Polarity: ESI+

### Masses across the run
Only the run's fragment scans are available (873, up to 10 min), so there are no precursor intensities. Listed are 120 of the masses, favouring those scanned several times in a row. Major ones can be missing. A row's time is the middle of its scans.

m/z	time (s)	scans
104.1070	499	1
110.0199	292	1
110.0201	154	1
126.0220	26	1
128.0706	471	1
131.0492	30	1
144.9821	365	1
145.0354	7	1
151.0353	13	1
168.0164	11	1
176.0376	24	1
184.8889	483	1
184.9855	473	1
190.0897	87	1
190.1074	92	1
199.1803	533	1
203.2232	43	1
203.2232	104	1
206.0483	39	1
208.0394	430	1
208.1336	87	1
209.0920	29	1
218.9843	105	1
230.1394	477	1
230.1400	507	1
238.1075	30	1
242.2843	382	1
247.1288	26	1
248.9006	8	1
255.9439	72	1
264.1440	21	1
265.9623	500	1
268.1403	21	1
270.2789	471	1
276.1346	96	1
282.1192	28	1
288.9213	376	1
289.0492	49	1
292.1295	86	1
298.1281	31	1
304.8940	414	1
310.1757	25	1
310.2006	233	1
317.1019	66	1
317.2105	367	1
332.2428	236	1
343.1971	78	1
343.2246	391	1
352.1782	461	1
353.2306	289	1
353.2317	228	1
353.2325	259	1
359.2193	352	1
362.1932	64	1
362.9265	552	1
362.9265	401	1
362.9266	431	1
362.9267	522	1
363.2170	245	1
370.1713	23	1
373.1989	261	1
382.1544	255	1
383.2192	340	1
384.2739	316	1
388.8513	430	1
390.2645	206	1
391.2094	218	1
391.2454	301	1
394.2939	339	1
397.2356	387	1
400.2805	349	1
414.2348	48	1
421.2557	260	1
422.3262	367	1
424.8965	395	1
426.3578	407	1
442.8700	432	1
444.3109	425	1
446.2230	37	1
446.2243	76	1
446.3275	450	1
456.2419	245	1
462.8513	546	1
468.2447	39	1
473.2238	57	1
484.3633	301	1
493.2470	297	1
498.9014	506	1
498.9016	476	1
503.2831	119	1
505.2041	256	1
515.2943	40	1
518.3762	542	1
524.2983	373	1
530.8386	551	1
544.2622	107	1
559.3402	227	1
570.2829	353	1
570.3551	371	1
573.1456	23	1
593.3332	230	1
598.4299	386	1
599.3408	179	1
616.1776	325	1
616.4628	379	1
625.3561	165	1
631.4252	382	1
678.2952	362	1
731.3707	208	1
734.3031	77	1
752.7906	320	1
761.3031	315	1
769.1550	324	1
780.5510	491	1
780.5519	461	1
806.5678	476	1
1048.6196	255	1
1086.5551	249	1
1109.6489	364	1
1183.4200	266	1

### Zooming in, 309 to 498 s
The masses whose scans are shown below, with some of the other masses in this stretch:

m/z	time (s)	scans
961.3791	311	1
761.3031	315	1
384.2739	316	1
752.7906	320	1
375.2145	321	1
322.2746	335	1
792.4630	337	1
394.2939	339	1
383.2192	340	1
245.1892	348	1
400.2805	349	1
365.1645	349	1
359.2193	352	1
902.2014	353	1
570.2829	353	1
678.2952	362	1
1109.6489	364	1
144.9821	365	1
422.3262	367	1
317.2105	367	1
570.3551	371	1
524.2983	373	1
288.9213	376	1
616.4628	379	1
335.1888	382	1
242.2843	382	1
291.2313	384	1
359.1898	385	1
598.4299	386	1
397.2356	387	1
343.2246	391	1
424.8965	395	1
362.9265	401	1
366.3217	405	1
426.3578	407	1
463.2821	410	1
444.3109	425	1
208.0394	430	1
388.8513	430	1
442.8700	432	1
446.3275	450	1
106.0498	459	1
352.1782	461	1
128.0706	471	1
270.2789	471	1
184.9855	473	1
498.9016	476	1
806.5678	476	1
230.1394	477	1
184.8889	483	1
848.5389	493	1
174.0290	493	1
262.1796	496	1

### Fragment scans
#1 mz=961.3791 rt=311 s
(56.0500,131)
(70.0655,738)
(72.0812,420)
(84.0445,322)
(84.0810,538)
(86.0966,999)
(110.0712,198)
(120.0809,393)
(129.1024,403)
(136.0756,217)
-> By mass alone: 136.0756 C8H10NO+, 129.1024 C6H13N2O+, 120.0809 C8H10N+, 110.0712 C5H8N3+, 86.0966 C5H12N+, 84.0810 C5H10N+, 84.0445 C4H6NO+, 72.0812 C4H10N+, 70.0655 C4H8N+, 56.0500 C3H6N+.

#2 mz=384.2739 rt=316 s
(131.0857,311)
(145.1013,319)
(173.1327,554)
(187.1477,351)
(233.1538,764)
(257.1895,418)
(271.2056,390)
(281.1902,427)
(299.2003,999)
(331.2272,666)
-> The ion is C21H38NO5+. Estimated probability 0.99. Likely class: Fatty Acyls.
Peaks:
  131.0857 C10H11+
  145.1013 C11H13+
  173.1327 C13H17+
  187.1477 C14H19+
  257.1895 C18H25O+
  271.2056 C19H27O+
  281.1902 C20H25O+
  299.2003 C20H27O2+
  331.2272 C21H31O3+ (2 H2O + NH3 lost)

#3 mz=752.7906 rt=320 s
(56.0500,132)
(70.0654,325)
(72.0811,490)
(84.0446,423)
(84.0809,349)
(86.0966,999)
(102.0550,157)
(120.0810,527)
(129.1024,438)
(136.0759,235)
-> By mass alone: 136.0759 C8H10NO+, 129.1024 C6H13N2O+, 120.0810 C8H10N+, 102.0550 C4H8NO2+, 86.0966 C5H12N+, 84.0809 C5H10N+, 84.0446 C4H6NO+, 72.0811 C4H10N+, 70.0654 C4H8N+, 56.0500 C3H6N+.

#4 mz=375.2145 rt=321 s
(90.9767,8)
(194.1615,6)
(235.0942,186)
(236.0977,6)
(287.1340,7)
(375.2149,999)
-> Likely formula C20H32O5 ([M+Na]+, ion C20H32NaO5+). Estimated probability 0.93.
Peaks:
  235.0942 C11H16NaO4+ (C9H16O lost)
  375.2149 C20H32NaO5+ precursor

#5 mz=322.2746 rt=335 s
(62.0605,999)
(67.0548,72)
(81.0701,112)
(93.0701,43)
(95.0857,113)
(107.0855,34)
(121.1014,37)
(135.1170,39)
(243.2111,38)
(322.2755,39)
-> A weak lead: NAE 18:3, C20H35NO2, [M+H]+. Estimated probability 0.96.
Peaks:
  62.0605 C2H8NO+
  67.0548 C5H7+
  81.0701 C6H9+
  93.0701 C7H9+
  95.0857 C7H11+
  322.2755 C20H36NO2+ precursor

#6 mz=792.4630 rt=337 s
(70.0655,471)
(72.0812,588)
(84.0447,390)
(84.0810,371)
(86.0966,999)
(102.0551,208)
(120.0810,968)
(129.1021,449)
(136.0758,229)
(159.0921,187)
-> Best ion formula, uncertain: C37H62N9O10+. Estimated probability 0.58.
Peaks:
  70.0655 C4H8N+
  72.0812 C4H10N+
  84.0447 C4H6NO+
  84.0810 C5H10N+
  86.0966 C5H12N+
  102.0551 C4H8NO2+
  120.0810 C8H10N+
  129.1021 C6H13N2O+
  136.0758 C8H10NO+
  159.0921 C10H11N2+

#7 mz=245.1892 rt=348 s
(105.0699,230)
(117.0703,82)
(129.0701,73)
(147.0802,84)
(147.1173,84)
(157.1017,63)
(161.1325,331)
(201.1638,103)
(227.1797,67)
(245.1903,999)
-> Formula only (level 4): ion C17H25O+; adduct uncertain.
Peaks:
  105.0699 C8H9+ (C9H16O lost)
  117.0703 C9H9+ (C8H16O lost)
  129.0701 C10H9+ (C7H16O lost)
  147.0802 C10H11O+ (C7H14 lost)
  147.1173 C11H15+ (C6H10O lost)
  157.1017 C12H13+ (C5H12O lost)
  161.1325 C12H17+ (C5H8O lost)
  201.1638 C15H21+ (C2H4O lost)
  227.1797 C17H23+ (H2O lost)
  245.1903 C17H25O+ precursor

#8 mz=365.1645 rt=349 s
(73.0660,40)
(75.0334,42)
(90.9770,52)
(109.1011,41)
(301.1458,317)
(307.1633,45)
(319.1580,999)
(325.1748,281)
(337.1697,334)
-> Precursor loses CO to 337.1697. Tentative formulas, best first: C17H25N4O3S+, score 0.20.

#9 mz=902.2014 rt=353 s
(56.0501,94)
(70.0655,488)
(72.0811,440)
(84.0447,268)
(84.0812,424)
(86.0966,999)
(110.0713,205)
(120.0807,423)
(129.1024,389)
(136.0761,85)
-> By mass alone: 136.0761 C8H10NO+, 129.1024 C6H13N2O+, 120.0807 C8H10N+, 110.0713 C5H8N3+, 86.0966 C5H12N+, 84.0812 C5H10N+, 84.0447 C4H6NO+, 72.0811 C4H10N+, 70.0655 C4H8N+, 56.0501 C3H6N+.

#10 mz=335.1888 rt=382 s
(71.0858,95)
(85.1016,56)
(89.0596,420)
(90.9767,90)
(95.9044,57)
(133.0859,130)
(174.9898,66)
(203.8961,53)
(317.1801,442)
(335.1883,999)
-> By mass alone: 133.0859 C6H13O3+, 89.0596 C4H9O2+, 85.1016 C6H13+, 71.0858 C5H11+.

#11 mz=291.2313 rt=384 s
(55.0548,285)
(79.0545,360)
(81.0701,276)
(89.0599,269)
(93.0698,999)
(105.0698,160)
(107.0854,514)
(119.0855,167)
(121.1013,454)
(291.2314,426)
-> The ion is C19H31O2+. Estimated probability 1.00.
Peaks:
  55.0548 C4H7+
  79.0545 C6H7+
  81.0701 C6H9+
  93.0698 C7H9+ (C12H22O2 lost)
  105.0698 C8H9+ (C11H22O2 lost)
  107.0854 C8H11+ (C11H20O2 lost)
  119.0855 C9H11+ (C10H20O2 lost)
  121.1013 C9H13+ (C10H18O2 lost)
  291.2314 C19H31O2+ precursor

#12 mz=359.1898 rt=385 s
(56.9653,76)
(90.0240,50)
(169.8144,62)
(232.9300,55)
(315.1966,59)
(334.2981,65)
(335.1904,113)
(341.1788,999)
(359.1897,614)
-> Precursor loses H2O to 341.1788. Tentative formulas, best first: C19H27N4OS+, score 0.64. Top candidate: [M+H]+ of C19H26N4OS.

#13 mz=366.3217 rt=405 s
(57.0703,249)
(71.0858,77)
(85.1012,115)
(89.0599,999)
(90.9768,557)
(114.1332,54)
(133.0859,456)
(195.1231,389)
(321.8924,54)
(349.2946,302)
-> Likely formula C19H40O5 ([M+NH4]+, ion C19H44NO5+). Estimated probability 0.94. Likely class: Organooxygen compounds.
Possible structures for C19H40O5 [M+NH4]+ (probability):
  2-[2-[2-(2-undecoxyethoxy)ethoxy]ethoxy]ethanol, CCCCCCCCCCCOCCOCCOCCOCCO 49%
  something else 51%
Peaks:
  57.0703 C4H9+
  71.0858 C5H11+
  85.1012 C6H13+
  195.1231 C8H19O5+ (C11H25N lost)
  349.2946 C19H41O5+ (NH3 lost)

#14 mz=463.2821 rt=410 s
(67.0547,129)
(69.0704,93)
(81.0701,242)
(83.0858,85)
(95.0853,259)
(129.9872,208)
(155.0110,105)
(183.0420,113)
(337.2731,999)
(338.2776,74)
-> Likely formula C23H43O7P ([M+H]+, ion C23H44O7P+). Estimated probability 0.95. Likely class: Glycerophospholipids.
Possible structures for C23H43O7P [M+H]+ (probability):
  CCCCCC=CCC=CCCCCCCCC(=O)OCC(O)COP(=O)(O)OCC 50%
  CCCCCC=CCC=CCCCCCCCC(=O)OC(CO)COP(=O)(O)OCC (in silico) 3%
  something else 47%
Peaks:
  67.0547 C5H7+
  69.0704 C5H9+
  81.0701 C6H9+
  83.0858 C6H11+
  95.0853 C7H11+
  155.0110 C3H8O5P+
  183.0420 C5H12O5P+
  337.2731 C21H37O3+ (C2H7O4P lost)

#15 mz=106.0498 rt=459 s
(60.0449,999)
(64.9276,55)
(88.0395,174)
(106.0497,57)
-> [M+H]+ of C3H7NO3; best candidate, uncertain: SERINE, NC(CO)C(=O)O. Estimated probability 0.62. Likely class: Carboxylic acids and derivatives.
Possible structures for C3H7NO3 [M+H]+ (probability):
  SERINE, NC(CO)C(=O)O 62%
  something else 38%
Peaks:
  60.0449 C2H6NO+ (CH2O2 lost)
  88.0395 C3H6NO2+ (H2O lost)
  106.0497 C3H8NO3+ precursor

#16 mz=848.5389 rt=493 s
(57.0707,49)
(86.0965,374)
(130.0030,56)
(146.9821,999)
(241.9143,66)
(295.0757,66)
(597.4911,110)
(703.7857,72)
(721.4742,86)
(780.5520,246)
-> Best ion formula, uncertain: C45H80NNaO10P+. Another ion of the same compound would help confirm this. Estimated probability 0.66.
Peaks:
  57.0707 C4H9+
  86.0965 C5H12N+
  146.9821 C2H5NaO4P+
  295.0757 C21H11O2+

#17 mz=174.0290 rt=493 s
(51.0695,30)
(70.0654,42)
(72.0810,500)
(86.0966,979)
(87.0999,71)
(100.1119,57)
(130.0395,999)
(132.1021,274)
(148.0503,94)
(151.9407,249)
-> Precursor loses CO2 to 130.0395. By mass alone: 130.0395 C7H4N3+.

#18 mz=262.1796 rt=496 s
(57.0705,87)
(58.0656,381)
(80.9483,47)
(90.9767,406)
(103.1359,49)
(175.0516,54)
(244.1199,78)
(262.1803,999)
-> Best ion formula, uncertain: C16H24NO2+. This scan alone may not settle the call.

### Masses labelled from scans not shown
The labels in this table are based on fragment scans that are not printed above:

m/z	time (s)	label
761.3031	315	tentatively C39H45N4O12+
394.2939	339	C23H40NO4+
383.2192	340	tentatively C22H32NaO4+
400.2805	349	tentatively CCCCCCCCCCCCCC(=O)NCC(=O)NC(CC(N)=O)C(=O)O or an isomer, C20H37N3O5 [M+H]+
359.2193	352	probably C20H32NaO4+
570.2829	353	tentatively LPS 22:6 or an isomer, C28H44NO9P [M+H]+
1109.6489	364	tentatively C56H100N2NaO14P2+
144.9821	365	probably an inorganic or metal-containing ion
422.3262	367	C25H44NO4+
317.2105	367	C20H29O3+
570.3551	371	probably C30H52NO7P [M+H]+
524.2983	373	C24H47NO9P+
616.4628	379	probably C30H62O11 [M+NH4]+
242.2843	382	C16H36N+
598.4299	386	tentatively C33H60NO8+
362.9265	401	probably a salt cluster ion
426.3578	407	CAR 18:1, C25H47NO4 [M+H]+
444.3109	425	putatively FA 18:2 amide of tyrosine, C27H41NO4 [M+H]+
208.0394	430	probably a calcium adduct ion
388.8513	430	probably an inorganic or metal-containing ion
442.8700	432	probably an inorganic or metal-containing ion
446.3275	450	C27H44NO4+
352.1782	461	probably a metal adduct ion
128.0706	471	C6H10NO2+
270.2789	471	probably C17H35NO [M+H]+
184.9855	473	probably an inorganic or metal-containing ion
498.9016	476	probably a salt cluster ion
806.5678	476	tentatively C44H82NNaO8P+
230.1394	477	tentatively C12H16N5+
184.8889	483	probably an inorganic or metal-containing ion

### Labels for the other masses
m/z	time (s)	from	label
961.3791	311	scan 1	not assigned
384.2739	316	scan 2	C21H38NO5+
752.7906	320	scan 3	not assigned
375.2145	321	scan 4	probably C20H32O5 [M+Na]+
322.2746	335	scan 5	tentatively NAE 18:3, C20H35NO2 [M+H]+
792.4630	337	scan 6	tentatively C37H62N9O10+
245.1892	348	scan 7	C17H25O+
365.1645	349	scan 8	not assigned
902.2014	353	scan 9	not assigned
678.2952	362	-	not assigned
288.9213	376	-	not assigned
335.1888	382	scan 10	not assigned
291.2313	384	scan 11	C19H31O2+
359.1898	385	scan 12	not assigned
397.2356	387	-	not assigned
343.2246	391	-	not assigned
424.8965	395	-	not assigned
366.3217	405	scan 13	probably C19H40O5 [M+NH4]+
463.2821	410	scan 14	probably C23H43O7P [M+H]+
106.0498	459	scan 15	tentatively SERINE, C3H7NO3 [M+H]+
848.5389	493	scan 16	tentatively C45H80NNaO10P+
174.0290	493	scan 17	not assigned
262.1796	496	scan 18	tentatively C16H24NO2+